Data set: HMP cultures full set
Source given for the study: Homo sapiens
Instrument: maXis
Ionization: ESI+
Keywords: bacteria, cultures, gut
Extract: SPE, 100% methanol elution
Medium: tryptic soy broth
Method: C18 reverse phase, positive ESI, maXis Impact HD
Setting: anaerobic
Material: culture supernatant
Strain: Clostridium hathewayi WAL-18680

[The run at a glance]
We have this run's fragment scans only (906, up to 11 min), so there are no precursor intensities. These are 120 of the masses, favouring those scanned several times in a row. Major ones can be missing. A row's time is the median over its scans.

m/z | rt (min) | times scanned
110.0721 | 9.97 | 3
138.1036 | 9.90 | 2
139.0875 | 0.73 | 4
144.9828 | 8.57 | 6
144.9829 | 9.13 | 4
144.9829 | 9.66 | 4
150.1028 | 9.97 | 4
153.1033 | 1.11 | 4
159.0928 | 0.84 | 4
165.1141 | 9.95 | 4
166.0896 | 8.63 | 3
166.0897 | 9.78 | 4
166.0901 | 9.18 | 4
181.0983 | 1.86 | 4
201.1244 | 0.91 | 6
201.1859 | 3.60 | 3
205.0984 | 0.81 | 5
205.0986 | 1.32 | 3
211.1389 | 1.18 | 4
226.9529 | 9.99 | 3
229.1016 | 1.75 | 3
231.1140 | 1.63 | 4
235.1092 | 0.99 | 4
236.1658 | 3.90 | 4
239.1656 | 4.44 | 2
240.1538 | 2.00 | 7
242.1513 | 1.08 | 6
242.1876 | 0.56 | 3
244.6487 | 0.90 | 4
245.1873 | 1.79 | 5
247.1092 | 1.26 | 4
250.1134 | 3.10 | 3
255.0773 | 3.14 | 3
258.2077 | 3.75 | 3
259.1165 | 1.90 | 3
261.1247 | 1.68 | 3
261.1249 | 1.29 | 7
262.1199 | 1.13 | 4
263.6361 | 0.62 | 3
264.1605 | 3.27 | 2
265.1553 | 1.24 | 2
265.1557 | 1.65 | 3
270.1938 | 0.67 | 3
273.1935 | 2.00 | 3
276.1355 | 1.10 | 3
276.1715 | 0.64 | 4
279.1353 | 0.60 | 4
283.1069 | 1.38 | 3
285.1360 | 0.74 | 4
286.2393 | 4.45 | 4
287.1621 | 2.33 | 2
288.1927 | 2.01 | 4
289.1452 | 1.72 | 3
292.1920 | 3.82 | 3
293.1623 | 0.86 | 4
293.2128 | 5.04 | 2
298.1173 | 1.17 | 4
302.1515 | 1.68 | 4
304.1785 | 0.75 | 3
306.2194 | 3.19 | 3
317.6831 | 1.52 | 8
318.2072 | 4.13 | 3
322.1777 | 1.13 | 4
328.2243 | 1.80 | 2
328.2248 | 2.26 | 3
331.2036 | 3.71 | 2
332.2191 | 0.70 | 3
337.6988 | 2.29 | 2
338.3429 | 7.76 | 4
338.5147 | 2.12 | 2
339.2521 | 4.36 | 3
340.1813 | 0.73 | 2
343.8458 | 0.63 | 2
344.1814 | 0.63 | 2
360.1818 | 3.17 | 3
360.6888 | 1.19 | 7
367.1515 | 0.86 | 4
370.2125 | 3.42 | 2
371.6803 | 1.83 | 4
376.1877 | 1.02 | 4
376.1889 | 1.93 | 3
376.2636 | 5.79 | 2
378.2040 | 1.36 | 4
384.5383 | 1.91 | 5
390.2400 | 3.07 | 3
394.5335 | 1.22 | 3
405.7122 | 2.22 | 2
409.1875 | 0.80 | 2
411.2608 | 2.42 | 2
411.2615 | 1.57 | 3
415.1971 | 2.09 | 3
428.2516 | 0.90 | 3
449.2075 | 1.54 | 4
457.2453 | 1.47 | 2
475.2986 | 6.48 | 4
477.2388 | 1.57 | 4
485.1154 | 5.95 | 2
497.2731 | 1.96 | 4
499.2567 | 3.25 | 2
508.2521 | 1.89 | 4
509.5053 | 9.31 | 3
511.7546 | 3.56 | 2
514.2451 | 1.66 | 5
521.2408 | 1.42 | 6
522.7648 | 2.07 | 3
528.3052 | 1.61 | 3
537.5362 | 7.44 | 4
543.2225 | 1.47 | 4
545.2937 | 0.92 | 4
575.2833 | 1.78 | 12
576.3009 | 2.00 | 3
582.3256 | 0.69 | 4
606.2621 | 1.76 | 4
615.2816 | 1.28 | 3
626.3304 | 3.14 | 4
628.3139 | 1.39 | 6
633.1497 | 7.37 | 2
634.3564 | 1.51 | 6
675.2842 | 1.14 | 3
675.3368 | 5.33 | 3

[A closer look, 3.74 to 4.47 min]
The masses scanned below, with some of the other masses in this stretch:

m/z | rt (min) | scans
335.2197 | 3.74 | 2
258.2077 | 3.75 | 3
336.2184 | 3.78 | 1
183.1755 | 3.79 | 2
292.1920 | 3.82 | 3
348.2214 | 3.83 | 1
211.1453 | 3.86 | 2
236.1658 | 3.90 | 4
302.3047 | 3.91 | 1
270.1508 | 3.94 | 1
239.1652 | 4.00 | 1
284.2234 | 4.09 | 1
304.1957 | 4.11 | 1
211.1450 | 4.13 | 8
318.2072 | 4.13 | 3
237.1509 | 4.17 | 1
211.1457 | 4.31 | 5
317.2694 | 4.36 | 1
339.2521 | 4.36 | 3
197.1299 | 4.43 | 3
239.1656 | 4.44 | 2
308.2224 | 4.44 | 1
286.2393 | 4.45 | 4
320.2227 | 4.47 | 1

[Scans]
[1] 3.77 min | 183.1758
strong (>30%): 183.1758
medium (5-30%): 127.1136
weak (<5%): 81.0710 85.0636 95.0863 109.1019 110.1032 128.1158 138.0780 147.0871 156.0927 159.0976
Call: Tentative composition C12H23O+. May be an in-source fragment.

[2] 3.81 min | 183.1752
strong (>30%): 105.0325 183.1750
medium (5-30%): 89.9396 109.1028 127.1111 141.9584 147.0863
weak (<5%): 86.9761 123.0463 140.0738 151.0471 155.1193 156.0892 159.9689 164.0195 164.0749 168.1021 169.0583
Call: Tentative composition C12H23O+. This spectrum alone may not be enough to confirm it.

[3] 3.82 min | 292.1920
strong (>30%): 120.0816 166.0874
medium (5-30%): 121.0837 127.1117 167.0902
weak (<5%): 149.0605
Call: Phe-C8:0, C17H25NO3, [M+H]+, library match (level 2). SMILES CCCCCCCC(=O)NC(Cc1ccccc1)C(=O)O.
Peak formulas, by exact mass: 166.0874 C9H12NO2+ from *NC(Cc1ccccc1)C(=O)O; 149.0605 C9H9O2+ from *C(Cc1ccccc1)C(=O)O; 127.1117 C8H15O+ from *C(=O)CCCCCCC; 120.0816 C8H10N+ phenylalanine immonium

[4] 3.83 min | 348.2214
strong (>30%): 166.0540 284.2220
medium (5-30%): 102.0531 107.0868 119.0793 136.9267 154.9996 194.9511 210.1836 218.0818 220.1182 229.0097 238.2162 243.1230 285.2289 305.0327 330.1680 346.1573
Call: Ion C17H34NO4S+, likely [M+H]+ of C17H33NO4S; structure open.

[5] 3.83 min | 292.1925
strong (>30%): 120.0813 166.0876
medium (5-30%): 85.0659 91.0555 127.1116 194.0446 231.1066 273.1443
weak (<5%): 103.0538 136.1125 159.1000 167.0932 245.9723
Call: Tentatively Phe-C8:0, CCCCCCCC(=O)NC(Cc1ccccc1)C(=O)O (C17H25NO3, [M+H]+).
Peak formulas, by exact mass: 166.0876 C9H12NO2+; 136.1125 C9H14N+; 127.1116 C8H15O+; 120.0813 C8H10N+; 103.0538 C8H7+; 91.0555 C7H7+; 85.0659 C5H9O+
Ranked candidates for C17H25NO3 [M+H]+: Phe-C8:0, CCCCCCCC(=O)NC(Cc1ccccc1)C(=O)O: 0.59; other: 0.41

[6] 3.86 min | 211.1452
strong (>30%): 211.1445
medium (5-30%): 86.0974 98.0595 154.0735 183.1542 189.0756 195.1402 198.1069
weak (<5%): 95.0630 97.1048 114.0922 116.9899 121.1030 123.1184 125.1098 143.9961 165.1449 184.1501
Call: Tentatively Cyclo(proline-leucine), CC(C)CC1NC(=O)C2CCCN2C1=O or a related isomer (C11H18N2O2, [M+H]+).

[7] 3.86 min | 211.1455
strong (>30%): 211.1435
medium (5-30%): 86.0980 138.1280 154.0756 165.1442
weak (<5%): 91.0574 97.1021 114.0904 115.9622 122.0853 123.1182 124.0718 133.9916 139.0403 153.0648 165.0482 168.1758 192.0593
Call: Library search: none. No confident formula. By mass alone: 138.1280 C9H16N+, 123.1182 C9H15+, 97.1021 C7H13+.

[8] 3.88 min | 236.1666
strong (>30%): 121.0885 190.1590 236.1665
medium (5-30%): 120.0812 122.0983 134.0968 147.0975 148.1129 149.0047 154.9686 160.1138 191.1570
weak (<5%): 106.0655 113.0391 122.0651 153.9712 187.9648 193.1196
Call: Ion C14H22NO2+, likely [M+H]+ of C14H21NO2; structure open.
Peak formulas, by exact mass: 236.1665 C14H22NO2+ (precursor); 190.1590 C13H20N+ loss of CH2O2; 160.1138 C11H14N+ loss of C3H8O2; 148.1129 C10H14N+ loss of C4H8O2; 134.0968 C9H12N+; 121.0885 C8H11N+•; 120.0812 C8H10N+; 113.0391 C9H5+; 106.0655 C7H8N+
Ranked candidates for C14H21NO2 [M+H]+: 2-(2,6-dimethylanilino)-4-methylpentanoic acid, Cc1cccc(C)c1NC(CC(C)C)C(=O)O: 0.11; 2-(3,5-dimethylanilino)-4-methylpentanoic acid, Cc1cc(C)cc(NC(CC(C)C)C(=O)O)c1: 0.06; other: 0.83

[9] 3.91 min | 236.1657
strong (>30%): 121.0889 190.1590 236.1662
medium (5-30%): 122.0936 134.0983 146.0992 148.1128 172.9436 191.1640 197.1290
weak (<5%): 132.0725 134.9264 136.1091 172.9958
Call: Ion C14H22NO2+, likely [M+H]+ of C14H21NO2; structure open. This scan alone may not settle the call.
Peak formulas, by exact mass: 236.1662 C14H22NO2+ (precursor); 190.1590 C13H20N+ loss of CH2O2; 148.1128 C10H14N+ loss of C4H8O2; 121.0889 C8H11N+•
Ranked candidates for C14H21NO2 [M+H]+: 2-(4-ethylanilino)-4-methylpentanoic acid, CCc1ccc(NC(CC(C)C)C(=O)O)cc1: 0.12; other: 0.88

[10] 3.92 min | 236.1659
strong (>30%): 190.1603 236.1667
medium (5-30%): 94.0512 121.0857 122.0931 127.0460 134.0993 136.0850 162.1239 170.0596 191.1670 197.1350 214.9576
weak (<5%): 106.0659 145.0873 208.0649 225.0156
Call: Ion C14H22NO2+, likely [M+H]+ of C14H21NO2; structure open. Likely class: Carboxylic acids and derivatives. This scan alone may not settle the call.
Peak formulas, by exact mass: 236.1667 C14H22NO2+ (precursor); 191.1670 C13H21N+•; 190.1603 C13H20N+ loss of CH2O2; 106.0659 C7H8N+
Ranked candidates for C14H21NO2 [M+H]+: 2-(4-ethylanilino)-4-methylpentanoic acid, CCc1ccc(NC(CC(C)C)C(=O)O)cc1: 0.12; other: 0.88

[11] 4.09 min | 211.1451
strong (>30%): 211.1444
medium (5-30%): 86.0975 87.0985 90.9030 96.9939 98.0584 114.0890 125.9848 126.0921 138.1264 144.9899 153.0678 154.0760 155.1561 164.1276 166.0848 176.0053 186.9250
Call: Tentatively Cyclo(proline-leucine), CC(C)CC1NC(=O)C2CCCN2C1=O or a related isomer (C11H18N2O2, [M+H]+).

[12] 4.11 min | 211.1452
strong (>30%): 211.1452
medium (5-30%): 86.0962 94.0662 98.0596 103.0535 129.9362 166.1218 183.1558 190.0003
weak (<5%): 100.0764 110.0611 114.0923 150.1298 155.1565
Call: Composition C11H19N2O2+; not identified further.
Peak formulas, by exact mass: 211.1452 C11H19N2O2+ (precursor); 114.0923 C6H12NO+ loss of C5H7NO; 110.0611 C6H8NO+; 100.0764 C5H10NO+; 98.0596 C5H8NO+; 94.0662 C6H8N+; 86.0962 C5H12N+
Ranked candidates for C11H18N2O2 [M+H]+: Cyclo(proline-leucine), CC(C)CC1NC(=O)C2CCCN2C1=O: 0.12; CCCCC1NC(=O)C2CCCN2C1=O: 0.08; other: 0.80

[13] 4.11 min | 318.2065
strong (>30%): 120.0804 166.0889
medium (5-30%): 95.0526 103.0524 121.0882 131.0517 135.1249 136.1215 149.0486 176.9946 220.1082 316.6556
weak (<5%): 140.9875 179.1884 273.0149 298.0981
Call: Composition C19H28NO3+; not identified further. This scan alone may not settle the call.
Peak formulas, by exact mass: 120.0804 C8H10N+

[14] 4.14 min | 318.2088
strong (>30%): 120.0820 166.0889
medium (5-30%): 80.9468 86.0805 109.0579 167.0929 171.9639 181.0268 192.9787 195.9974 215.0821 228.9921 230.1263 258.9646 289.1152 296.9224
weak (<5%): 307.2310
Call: Composition C19H28NO3+; not identified further. Much of the strong signal is not assigned to this ion.

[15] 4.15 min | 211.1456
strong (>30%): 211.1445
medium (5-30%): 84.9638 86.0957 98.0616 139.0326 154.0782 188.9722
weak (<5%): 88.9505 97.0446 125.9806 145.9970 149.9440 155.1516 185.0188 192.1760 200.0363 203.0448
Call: Composition C11H19N2O2+; not identified further. This scan alone may not settle the call.

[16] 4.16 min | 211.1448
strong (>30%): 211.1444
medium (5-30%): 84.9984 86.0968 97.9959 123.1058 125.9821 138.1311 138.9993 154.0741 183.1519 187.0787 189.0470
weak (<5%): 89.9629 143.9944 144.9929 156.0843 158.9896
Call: Tentatively Cyclo(proline-leucine), CC(C)CC1NC(=O)C2CCCN2C1=O or a related isomer (C11H18N2O2, [M+H]+).

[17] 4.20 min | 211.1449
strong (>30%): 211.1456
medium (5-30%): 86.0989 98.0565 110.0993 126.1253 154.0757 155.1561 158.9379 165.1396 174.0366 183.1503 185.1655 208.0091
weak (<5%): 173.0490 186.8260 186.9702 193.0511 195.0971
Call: Ion C11H19N2O2+, likely [M+H]+ of C11H18N2O2; structure open.

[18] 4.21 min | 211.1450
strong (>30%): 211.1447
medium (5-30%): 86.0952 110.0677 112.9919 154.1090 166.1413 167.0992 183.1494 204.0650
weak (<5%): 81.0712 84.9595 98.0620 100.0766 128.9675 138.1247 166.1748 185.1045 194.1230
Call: Ion C11H19N2O2+, likely [M+H]+ of C11H18N2O2; structure open.

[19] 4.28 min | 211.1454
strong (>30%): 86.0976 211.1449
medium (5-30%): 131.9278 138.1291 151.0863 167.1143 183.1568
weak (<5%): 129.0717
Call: Ion C11H19N2O2+, likely [M+H]+ of C11H18N2O2; structure open.
Peak formulas, by exact mass: 211.1449 C11H19N2O2+ (precursor); 151.0863 C8H11N2O+ loss of C3H8O; 138.1291 C9H16N+ loss of C2H3NO2; 86.0976 C5H12N+
Ranked candidates for C11H18N2O2 [M+H]+: Cyclo(proline-leucine), CC(C)CC1NC(=O)C2CCCN2C1=O: 0.35; other: 0.65

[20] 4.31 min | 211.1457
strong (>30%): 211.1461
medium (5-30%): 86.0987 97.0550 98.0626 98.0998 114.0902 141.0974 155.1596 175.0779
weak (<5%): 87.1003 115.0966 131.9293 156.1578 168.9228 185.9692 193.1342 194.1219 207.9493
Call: Composition C11H19N2O2+; not identified further. This scan alone may not settle the call.

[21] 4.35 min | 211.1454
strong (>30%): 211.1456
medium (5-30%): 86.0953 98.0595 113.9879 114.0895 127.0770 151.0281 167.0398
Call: Ion C11H19N2O2+, likely [M+H]+ of C11H18N2O2; structure open.

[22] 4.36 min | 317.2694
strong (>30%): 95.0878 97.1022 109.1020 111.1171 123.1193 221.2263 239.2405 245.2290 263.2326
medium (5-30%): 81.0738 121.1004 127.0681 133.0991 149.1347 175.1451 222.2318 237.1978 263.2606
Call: Tentative composition C18H37O4+. Much of the strong signal is not assigned to this ion.

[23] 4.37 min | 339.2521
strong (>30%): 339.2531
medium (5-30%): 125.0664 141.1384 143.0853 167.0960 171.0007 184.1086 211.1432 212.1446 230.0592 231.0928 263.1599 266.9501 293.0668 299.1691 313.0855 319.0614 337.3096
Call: Tentative composition C18H36NaO4+. This ion alone may not settle the call.

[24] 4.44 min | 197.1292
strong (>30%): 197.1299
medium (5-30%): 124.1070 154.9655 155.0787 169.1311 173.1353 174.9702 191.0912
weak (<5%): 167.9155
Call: Tentative composition C10H17N2O2+.

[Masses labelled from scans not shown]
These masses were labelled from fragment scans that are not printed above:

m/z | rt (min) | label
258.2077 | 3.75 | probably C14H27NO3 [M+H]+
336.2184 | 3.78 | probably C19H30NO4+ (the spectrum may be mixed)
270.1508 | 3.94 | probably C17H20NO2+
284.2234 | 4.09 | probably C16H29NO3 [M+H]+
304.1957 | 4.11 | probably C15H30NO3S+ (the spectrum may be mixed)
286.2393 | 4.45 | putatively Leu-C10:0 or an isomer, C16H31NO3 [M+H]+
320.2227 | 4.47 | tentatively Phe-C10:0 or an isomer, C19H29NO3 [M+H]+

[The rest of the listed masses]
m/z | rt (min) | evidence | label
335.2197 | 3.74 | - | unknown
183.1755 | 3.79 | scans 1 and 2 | tentatively C12H23O+
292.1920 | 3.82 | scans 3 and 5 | putatively Phe-C8:0, C17H25NO3 [M+H]+
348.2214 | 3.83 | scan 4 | probably C17H33NO4S [M+H]+
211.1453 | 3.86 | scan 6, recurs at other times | tentatively Cyclo(proline-leucine) or an isomer, C11H18N2O2 [M+H]+ (perhaps background, or a peak's tail)
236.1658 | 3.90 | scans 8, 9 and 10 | probably C14H21NO2 [M+H]+
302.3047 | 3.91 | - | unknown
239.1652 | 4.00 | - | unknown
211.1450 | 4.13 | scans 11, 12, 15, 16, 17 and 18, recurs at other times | tentatively Cyclo(proline-leucine) or an isomer, C11H18N2O2 [M+H]+ (perhaps background, or a peak's tail)
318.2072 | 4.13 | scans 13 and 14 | probably C19H28NO3+
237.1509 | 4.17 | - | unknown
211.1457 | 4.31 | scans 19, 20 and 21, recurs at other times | probably C11H18N2O2 [M+H]+ (perhaps background, or a peak's tail)
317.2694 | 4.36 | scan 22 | tentatively C18H37O4+ (the spectrum may be mixed)
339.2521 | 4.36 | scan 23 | tentatively C18H36NaO4+
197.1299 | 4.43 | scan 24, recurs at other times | tentatively C10H17N2O2+ (perhaps background, or a peak's tail)
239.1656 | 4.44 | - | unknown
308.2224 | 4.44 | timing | probably [M+Na]+ of the molecule that gives 286.2393 (putatively Leu-C10:0 or an isomer)

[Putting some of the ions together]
- At 4.45 min, 2 masses probably come from one molecule, putatively Leu-C10:0 or an isomer (C16H31NO3): 286.2393 [M+H]+ and 308.2224 [M+Na]+.